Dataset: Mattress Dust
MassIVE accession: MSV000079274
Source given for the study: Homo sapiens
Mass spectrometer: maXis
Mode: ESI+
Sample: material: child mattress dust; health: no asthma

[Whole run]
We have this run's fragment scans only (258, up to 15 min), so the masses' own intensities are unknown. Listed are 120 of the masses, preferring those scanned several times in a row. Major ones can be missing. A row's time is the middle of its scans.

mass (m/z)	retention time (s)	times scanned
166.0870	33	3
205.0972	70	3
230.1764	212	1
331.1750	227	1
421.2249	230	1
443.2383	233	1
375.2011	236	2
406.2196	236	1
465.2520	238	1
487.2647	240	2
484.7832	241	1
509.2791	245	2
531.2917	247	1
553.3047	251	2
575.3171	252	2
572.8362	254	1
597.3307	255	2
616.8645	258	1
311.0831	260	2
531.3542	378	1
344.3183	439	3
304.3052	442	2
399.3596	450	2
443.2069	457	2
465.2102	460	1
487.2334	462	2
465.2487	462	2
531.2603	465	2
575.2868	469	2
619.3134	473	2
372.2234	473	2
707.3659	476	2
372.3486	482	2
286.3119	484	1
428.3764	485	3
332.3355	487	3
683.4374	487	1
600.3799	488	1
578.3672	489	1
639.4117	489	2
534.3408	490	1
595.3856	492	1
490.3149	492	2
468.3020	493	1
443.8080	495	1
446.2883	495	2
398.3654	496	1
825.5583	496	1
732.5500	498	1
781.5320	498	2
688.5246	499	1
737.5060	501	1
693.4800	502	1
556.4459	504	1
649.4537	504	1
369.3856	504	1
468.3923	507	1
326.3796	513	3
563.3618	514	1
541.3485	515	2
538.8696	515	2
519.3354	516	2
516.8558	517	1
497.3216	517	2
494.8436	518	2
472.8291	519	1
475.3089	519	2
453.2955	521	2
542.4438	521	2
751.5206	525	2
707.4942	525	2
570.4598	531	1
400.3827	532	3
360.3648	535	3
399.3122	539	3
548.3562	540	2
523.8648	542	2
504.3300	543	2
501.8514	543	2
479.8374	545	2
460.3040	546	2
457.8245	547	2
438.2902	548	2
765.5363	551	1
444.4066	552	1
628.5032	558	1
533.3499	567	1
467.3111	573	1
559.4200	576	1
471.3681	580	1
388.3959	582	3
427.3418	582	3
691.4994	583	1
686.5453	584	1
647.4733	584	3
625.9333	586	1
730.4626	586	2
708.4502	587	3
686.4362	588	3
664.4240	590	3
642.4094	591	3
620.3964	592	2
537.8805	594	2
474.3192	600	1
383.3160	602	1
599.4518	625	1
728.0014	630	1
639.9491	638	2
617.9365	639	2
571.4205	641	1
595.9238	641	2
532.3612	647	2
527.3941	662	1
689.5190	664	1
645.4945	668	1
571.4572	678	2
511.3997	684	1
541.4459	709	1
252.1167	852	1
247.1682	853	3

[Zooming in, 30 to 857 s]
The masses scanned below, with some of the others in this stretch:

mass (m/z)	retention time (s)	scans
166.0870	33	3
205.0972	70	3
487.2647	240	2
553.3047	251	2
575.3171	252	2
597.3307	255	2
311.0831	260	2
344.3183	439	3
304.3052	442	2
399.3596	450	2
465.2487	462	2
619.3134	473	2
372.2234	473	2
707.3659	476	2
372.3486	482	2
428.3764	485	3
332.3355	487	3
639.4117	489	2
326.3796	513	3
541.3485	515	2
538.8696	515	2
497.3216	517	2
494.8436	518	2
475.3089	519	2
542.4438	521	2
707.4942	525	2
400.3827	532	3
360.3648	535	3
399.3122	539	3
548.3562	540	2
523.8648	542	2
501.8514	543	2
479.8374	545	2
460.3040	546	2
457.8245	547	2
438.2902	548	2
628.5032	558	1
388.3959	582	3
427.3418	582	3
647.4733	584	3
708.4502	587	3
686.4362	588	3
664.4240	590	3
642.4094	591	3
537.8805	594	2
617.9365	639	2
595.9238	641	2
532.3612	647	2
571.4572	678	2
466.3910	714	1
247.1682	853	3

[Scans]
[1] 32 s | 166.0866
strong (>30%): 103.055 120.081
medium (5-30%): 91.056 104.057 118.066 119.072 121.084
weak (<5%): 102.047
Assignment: [M+H]+ of C9H11NO2; best candidate, uncertain: Phenylalanine, NC(Cc1ccccc1)C(=O)O. Confidence 0.67.
Peaks: 120.081: C8H10N+ (loss of CH2O2); 118.066: C8H8N+ (loss of CH4O2); 103.055: C8H7+ (loss of CH5NO2); 91.056: C7H7+ (loss of C2H5NO2)
Candidates for C9H11NO2 [M+H]+, with the chance of each: Phenylalanine, NC(Cc1ccccc1)C(=O)O 0.67; other 0.33

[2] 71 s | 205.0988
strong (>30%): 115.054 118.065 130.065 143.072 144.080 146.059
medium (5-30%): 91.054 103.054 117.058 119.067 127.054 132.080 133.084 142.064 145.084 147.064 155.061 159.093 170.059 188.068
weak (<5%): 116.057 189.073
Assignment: C11H12N2O2, seen as [M+H]+. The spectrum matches Tryptophan, NC(Cc1c[nH]c2ccccc12)C(=O)O (MSI level 2).
Peaks: 170.059: C11H8NO+ (loss of H2O + NH3); 159.093: C10H11N2+ tryptophan immonium; 146.059: C9H8NO+ (loss of C2H5NO); 144.080: C10H10N+ (loss of CH3NO2); 142.064: C10H8N+ (loss of CH5NO2); 132.080: C9H10N+ (piece *Cc1c[nH]c2ccccc12); 130.065: C9H8N+ indolylmethyl (quinolinium); 127.054: C10H7+ (loss of CH6N2O2); 118.065: C8H8N+ (piece *c1c[nH]c2ccccc12); 115.054: C9H7+ (loss of C2H6N2O2); 91.054: C7H7+

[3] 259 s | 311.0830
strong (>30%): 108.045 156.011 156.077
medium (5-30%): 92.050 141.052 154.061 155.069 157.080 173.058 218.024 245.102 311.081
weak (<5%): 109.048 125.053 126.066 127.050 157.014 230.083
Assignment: Likely Sulfadimethoxine, COc1cc(NS(=O)(=O)c2ccc(N)cc2)nc(OC)n1 (C12H14N4O4S, [M+H]+). This scan alone may not settle the call. Confidence 0.70.
Peaks: 311.081: C12H15N4O4S+ (precursor); 245.102: C12H13N4O2+ (loss of H2O2S); 218.024: C6H8N3O4S+ (piece *S(=O)(=O)Nc1cc(OC)nc(OC)n1); 156.077: C6H10N3O2+ (piece *Nc1cc(OC)nc(OC)n1); 156.011: C6H6NO2S+ (piece *S(=O)(=O)c1ccc(N)cc1); 154.061: C6H8N3O2+ (piece *Nc1cc(OC)nc(OC)n1); 108.045: C6H6NO+; 92.050: C6H6N+ (piece *c1ccc(N)cc1)
Candidates for C12H14N4O4S [M+H]+, with the chance of each: Sulfadimethoxine, COc1cc(NS(=O)(=O)c2ccc(N)cc2)nc(OC)n1 0.70; sulphamoprine, COc1cc(OC)nc(NS(=O)(=O)c2ccc(N)cc2)n1 0.08; Sulfadoxine, COc1ncnc(NS(=O)(=O)c2ccc(N)cc2)c1OC 0.04; other 0.18

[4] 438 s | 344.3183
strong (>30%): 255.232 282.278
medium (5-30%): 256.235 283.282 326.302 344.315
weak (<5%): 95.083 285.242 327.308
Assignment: Ion formula probably C20H42NO3+. Confidence 0.74.
Peaks: 344.315: C20H42NO3+ (precursor); 326.302: C20H40NO2+ (loss of H2O); 282.278: C18H36NO+ (loss of C2H6O2); 255.232: C16H31O2+ (loss of C4H11NO)

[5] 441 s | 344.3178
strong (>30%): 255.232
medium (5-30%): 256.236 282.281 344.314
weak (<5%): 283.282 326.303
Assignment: Ion formula probably C20H42NO3+. Confidence 0.74.
Peaks: 344.314: C20H42NO3+ (precursor); 282.281: C18H36NO+ (loss of C2H6O2); 255.232: C16H31O2+ (loss of C4H11NO)

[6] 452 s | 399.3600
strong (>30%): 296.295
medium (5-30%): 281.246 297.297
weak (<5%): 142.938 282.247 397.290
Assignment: [M+H]+ of C23H46N2O3; probably pendecamaine, CCCCCCCCCCCCCCCC(=O)NCCC[N+](C)(C)CC(=O)[O-] or a near isomer. This scan alone may not settle the call. Confidence 0.74.
Peaks: 296.295: C19H38NO+; 281.246: C18H33O2+

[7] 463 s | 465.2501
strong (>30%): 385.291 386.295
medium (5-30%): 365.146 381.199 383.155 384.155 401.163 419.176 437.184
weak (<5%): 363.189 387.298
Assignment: [M+Na]+ of C20H42O8S; a weak lead is CCCCCCCCCCCCOCCOCCOCCOCCOS(=O)(=O)O or something close to it. Confidence 0.66.
Peaks: 385.291: C20H42NaO5+ (loss of SO3)

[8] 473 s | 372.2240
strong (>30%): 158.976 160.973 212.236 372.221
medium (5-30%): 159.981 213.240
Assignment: Likely formula C21H36Cl2N ([M]+, ion C21H36Cl2N+). Confidence 0.86.
Peaks: 372.221: C21H36Cl2N+ (precursor); 212.236: C14H30N+; 158.976: C7H5Cl2+
Candidates for C21H36Cl2N [M]+, with the chance of each: (3,4-dichlorophenyl)methyl-dodecyl-dimethylazanium, CCCCCCCCCCCC[N+](C)(C)Cc1ccc(Cl)c(Cl)c1 0.19; [dichloro(phenyl)methyl]-dodecyl-dimethylazanium, CCCCCCCCCCCC[N+](C)(C)C(Cl)(Cl)c1ccccc1 0.08; other 0.73

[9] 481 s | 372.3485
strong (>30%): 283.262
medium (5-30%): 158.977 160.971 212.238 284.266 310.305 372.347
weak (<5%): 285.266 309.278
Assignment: [M]+ of C22H46NO3; a weak lead is 2-hexadecanoyloxyethyl-(2-hydroxyethyl)-dimethylazanium, CCCCCCCCCCCCCCCC(=O)OCC[N+](C)(C)CCO or something close to it. Confidence 0.61. Class: Organonitrogen compounds.
Peaks: 372.347: C22H46NO3+ (precursor); 309.278: C20H37O2+; 283.262: C18H35O2+ (loss of C4H11NO); 212.238: C14H30N+

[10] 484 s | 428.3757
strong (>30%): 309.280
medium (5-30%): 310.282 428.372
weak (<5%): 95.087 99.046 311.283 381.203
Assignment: [M]+ of C25H50NO4; a weak lead is CCCCCCCCC=CCCCCCCCC(=O)OCC[N+](C)(CCO)CCO or something close to it. Confidence 0.59.
Peaks: 428.372: C25H50NO4+ (precursor); 309.280: C20H37O2+

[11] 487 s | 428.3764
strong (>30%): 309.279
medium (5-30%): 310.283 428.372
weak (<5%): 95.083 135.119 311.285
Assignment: [M]+ of C25H50NO4; a weak lead is CCCCCCCCC=CCCCCCCCC(=O)OCC[N+](C)(CCO)CCO or something close to it. Confidence 0.59.
Peaks: 428.372: C25H50NO4+ (precursor); 309.279: C20H37O2+

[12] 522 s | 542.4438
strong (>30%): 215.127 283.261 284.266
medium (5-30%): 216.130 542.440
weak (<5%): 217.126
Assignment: Ion formula probably C31H60NO6+. Confidence 0.67.
Peaks: 542.440: C31H60NO6+ (precursor); 283.261: C18H35O2+; 215.127: C11H19O4+
Candidates for C31H60NO6 [M]+, with the chance of each: CCCCCCCCCCCCCCCC(=O)OCC[N+](C)(C)CCOC(=O)CCCCCCCC(=O)O (in silico) 0.15; other 0.85

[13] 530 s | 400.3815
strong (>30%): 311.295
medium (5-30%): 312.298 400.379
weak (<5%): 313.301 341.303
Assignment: [M]+ of C24H50NO3; a weak lead is 2-hydroxyethyl-dimethyl-(2-octadecanoyloxyethyl)azanium, CCCCCCCCCCCCCCCCCC(=O)OCC[N+](C)(C)CCO or something close to it. Confidence 0.59.
Peaks: 400.379: C24H50NO3+ (precursor); 311.295: C20H39O2+ (loss of C4H11NO)

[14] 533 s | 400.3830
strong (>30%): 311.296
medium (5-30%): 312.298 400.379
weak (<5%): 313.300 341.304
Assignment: [M]+ of C24H50NO3; a weak lead is 2-hydroxyethyl-dimethyl-(2-octadecanoyloxyethyl)azanium, CCCCCCCCCCCCCCCCCC(=O)OCC[N+](C)(C)CCO or something close to it. Confidence 0.59.
Peaks: 400.379: C24H50NO3+ (precursor); 311.296: C20H39O2+ (loss of C4H11NO)

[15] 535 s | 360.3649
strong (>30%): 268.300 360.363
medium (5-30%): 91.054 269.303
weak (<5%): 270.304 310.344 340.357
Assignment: [M]+ of C25H46N; probably Cetalkonium, CCCCCCCCCCCCCCCC[N+](C)(C)Cc1ccccc1 or a near isomer. Confidence 0.83.
Peaks: 360.363: C25H46N+ (precursor); 268.300: C18H38N+ (loss of C7H8); 91.054: C7H7+

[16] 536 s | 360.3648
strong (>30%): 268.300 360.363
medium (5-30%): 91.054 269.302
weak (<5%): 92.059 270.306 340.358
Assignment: [M]+ of C25H46N; probably Cetalkonium, CCCCCCCCCCCCCCCC[N+](C)(C)Cc1ccccc1 or a near isomer. Confidence 0.83.
Peaks: 360.363: C25H46N+ (precursor); 268.300: C18H38N+ (loss of C7H8); 91.054: C7H7+

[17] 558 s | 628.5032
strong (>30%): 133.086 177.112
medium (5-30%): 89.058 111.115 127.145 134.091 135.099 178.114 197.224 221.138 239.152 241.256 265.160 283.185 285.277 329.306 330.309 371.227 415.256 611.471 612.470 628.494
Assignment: Likely formula C32H66O10 ([M+NH4]+, ion C32H70NO10+). Confidence 0.94. Class: Organooxygen compounds.
Peaks: 628.494: C32H70NO10+ (precursor); 612.470: C31H66NO10+ (loss of CH4); 611.471: C32H67O10+ (loss of NH3); 415.256: C18H39O10+; 371.227: C16H35O9+; 329.306: C20H41O3+; 285.277: C18H37O2+; 265.160: C19H21O+; 221.138: C10H21O5+; 197.224: C14H29+; 133.086: C6H13O3+; 111.115: C8H15+; 89.058: C4H9O2+
Candidates for C32H66O10 [M+NH4]+, with the chance of each: CCCCCCCCCCCCCCOCCOCCOCCOCCOCCOCCOCCOCCOCCO 0.47; other 0.53

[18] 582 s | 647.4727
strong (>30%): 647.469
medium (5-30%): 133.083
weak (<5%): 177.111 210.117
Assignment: Ion formula probably C33H68NaO10+. This ion alone may not settle the call.

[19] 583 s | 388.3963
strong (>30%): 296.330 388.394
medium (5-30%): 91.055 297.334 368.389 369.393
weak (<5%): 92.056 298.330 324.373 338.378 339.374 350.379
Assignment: [M]+ of C27H50N: N-Benzyldimethylstearyl ammonium, CCCCCCCCCCCCCCCCCC[N+](C)(C)Cc1ccccc1, or an isomer much like it. Confidence 0.99. Class: Benzene and substituted derivatives.
Peaks: 388.394: C27H50N+ (precursor); 350.379: C24H48N+ (loss of C3H2); 338.378: C23H48N+ (loss of C4H2); 296.330: C20H42N+ (loss of C7H8); 91.055: C7H7+

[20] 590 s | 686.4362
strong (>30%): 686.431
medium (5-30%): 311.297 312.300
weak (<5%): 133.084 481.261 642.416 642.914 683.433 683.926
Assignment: Ranked ion formulas (unconfirmed): C32H64NO14+ 0.19. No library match.

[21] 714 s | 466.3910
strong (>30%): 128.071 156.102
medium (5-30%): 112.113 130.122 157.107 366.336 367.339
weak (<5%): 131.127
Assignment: Ion formula C28H52NO4+; adduct and structure open. Confidence 0.92.
Peaks: 367.339: C27H43+; 366.336: C23H44NO2+; 156.102: C8H14NO2+; 130.122: C7H16NO+; 128.071: C6H10NO2+; 112.113: C7H14N+
Candidates for C28H51NO4 [M+H]+, with the chance of each: CCCCCCC=CCCCCCCCC(=O)OCCC1CCCCN1C(=O)OC(C)(C)C (in silico) 0.07; CCCCCCCCC=CCCCCCCCCOC(=O)C1CCCN1C(=O)OC(C)(C)C 0.04; other 0.89

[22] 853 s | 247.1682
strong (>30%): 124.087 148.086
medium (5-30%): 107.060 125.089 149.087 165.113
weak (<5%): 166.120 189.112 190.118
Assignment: Ion formula probably C12H19N6+. Confidence 0.74.
Peaks: 165.113: C8H13N4+ (loss of C4H6N2); 148.086: C8H10N3+ (loss of C4H9N3); 124.087: C6H10N3+; 107.060: C6H7N2+

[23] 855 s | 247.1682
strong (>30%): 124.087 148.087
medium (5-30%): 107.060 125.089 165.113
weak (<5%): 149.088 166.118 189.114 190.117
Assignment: Ion formula probably C12H19N6+. Confidence 0.74.
Peaks: 165.113: C8H13N4+ (loss of C4H6N2); 148.087: C8H10N3+ (loss of C4H9N3); 124.087: C6H10N3+; 107.060: C6H7N2+

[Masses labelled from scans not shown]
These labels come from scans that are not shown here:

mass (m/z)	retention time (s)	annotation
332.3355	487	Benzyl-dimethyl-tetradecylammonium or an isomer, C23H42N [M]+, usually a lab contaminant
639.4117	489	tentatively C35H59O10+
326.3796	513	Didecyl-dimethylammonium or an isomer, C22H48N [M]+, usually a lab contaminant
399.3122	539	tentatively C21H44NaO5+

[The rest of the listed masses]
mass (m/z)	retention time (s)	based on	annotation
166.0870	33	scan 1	tentatively Phenylalanine, C9H11NO2 [M+H]+
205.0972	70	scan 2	putatively Tryptophan, C11H12N2O2 [M+H]+
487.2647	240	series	likely a PEG-type polymer or detergent, one of a series 44.026 Da apart in neutral mass
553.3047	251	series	likely a PEG-type polymer or detergent, one of a series 44.026 Da apart in neutral mass
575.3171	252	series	likely a PEG-type polymer or detergent, one of a series 44.026 Da apart in neutral mass
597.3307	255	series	likely a PEG-type polymer or detergent, one of a series 44.026 Da apart in neutral mass
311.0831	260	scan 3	likely Sulfadimethoxine, C12H14N4O4S [M+H]+, often an added standard
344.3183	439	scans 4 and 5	tentatively C20H42NO3+
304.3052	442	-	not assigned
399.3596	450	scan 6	likely pendecamaine or an isomer, C23H46N2O3 [M+H]+, usually a lab contaminant
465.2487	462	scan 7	tentatively CCCCCCCCCCCCOCCOCCOCCOCCOS(=O)(=O)O or an isomer, C20H42O8S [M+Na]+, usually a lab contaminant
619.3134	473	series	likely a PEG-type polymer or detergent, one of a series 44.026 Da apart in neutral mass
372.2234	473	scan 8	probably C21H36Cl2N [M]+
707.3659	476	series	likely a PEG-type polymer or detergent, one of a series 44.026 Da apart in neutral mass
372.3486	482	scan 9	tentatively 2-hexadecanoyloxyethyl-(2-hydroxyethyl)-dimethylazanium or an isomer, C22H46NO3 [M]+
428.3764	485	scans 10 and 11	tentatively CCCCCCCCC=CCCCCCCCC(=O)OCC[N+](C)(CCO)CCO or an isomer, C25H50NO4 [M]+, usually a lab contaminant
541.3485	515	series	likely a PEG-type polymer or detergent, one of a series 44.026 Da apart in neutral mass
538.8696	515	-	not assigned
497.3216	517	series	likely a PEG-type polymer or detergent, one of a series 44.026 Da apart in neutral mass
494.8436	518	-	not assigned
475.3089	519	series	likely a PEG-type polymer or detergent, one of a series 44.026 Da apart in neutral mass
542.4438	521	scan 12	tentatively C31H60NO6+
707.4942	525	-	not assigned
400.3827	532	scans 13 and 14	tentatively 2-hydroxyethyl-dimethyl-(2-octadecanoyloxyethyl)azanium or an isomer, C24H50NO3 [M]+, usually a lab contaminant
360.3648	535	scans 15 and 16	likely Cetalkonium or an isomer, C25H46N [M]+, usually a lab contaminant
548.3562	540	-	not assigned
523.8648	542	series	likely a PEG-type polymer or detergent, one of a series 44.026 Da apart in neutral mass
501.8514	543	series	likely a PEG-type polymer or detergent, one of a series 44.026 Da apart in neutral mass
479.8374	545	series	likely a PEG-type polymer or detergent, one of a series 44.026 Da apart in neutral mass
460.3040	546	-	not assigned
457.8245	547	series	likely a PEG-type polymer or detergent, one of a series 44.026 Da apart in neutral mass
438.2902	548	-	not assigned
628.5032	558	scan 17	probably C32H66O10 [M+NH4]+
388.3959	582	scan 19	N-Benzyldimethylstearyl ammonium or an isomer, C27H50N [M]+, usually a lab contaminant
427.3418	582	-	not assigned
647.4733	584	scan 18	tentatively C33H68NaO10+
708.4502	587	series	likely a PEG-type polymer or detergent, one of a series 44.026 Da apart in neutral mass
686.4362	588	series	likely a PEG-type polymer or detergent, one of a series 44.026 Da apart in neutral mass
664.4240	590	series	likely a PEG-type polymer or detergent, one of a series 44.026 Da apart in neutral mass
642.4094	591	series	likely a PEG-type polymer or detergent, one of a series 44.026 Da apart in neutral mass
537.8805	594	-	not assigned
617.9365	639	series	likely a PEG-type polymer or detergent, one of a series 44.026 Da apart in neutral mass
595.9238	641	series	likely a PEG-type polymer or detergent, one of a series 44.026 Da apart in neutral mass
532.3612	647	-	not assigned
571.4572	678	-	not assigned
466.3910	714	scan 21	C28H52NO4+
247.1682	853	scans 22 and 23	tentatively C12H19N6+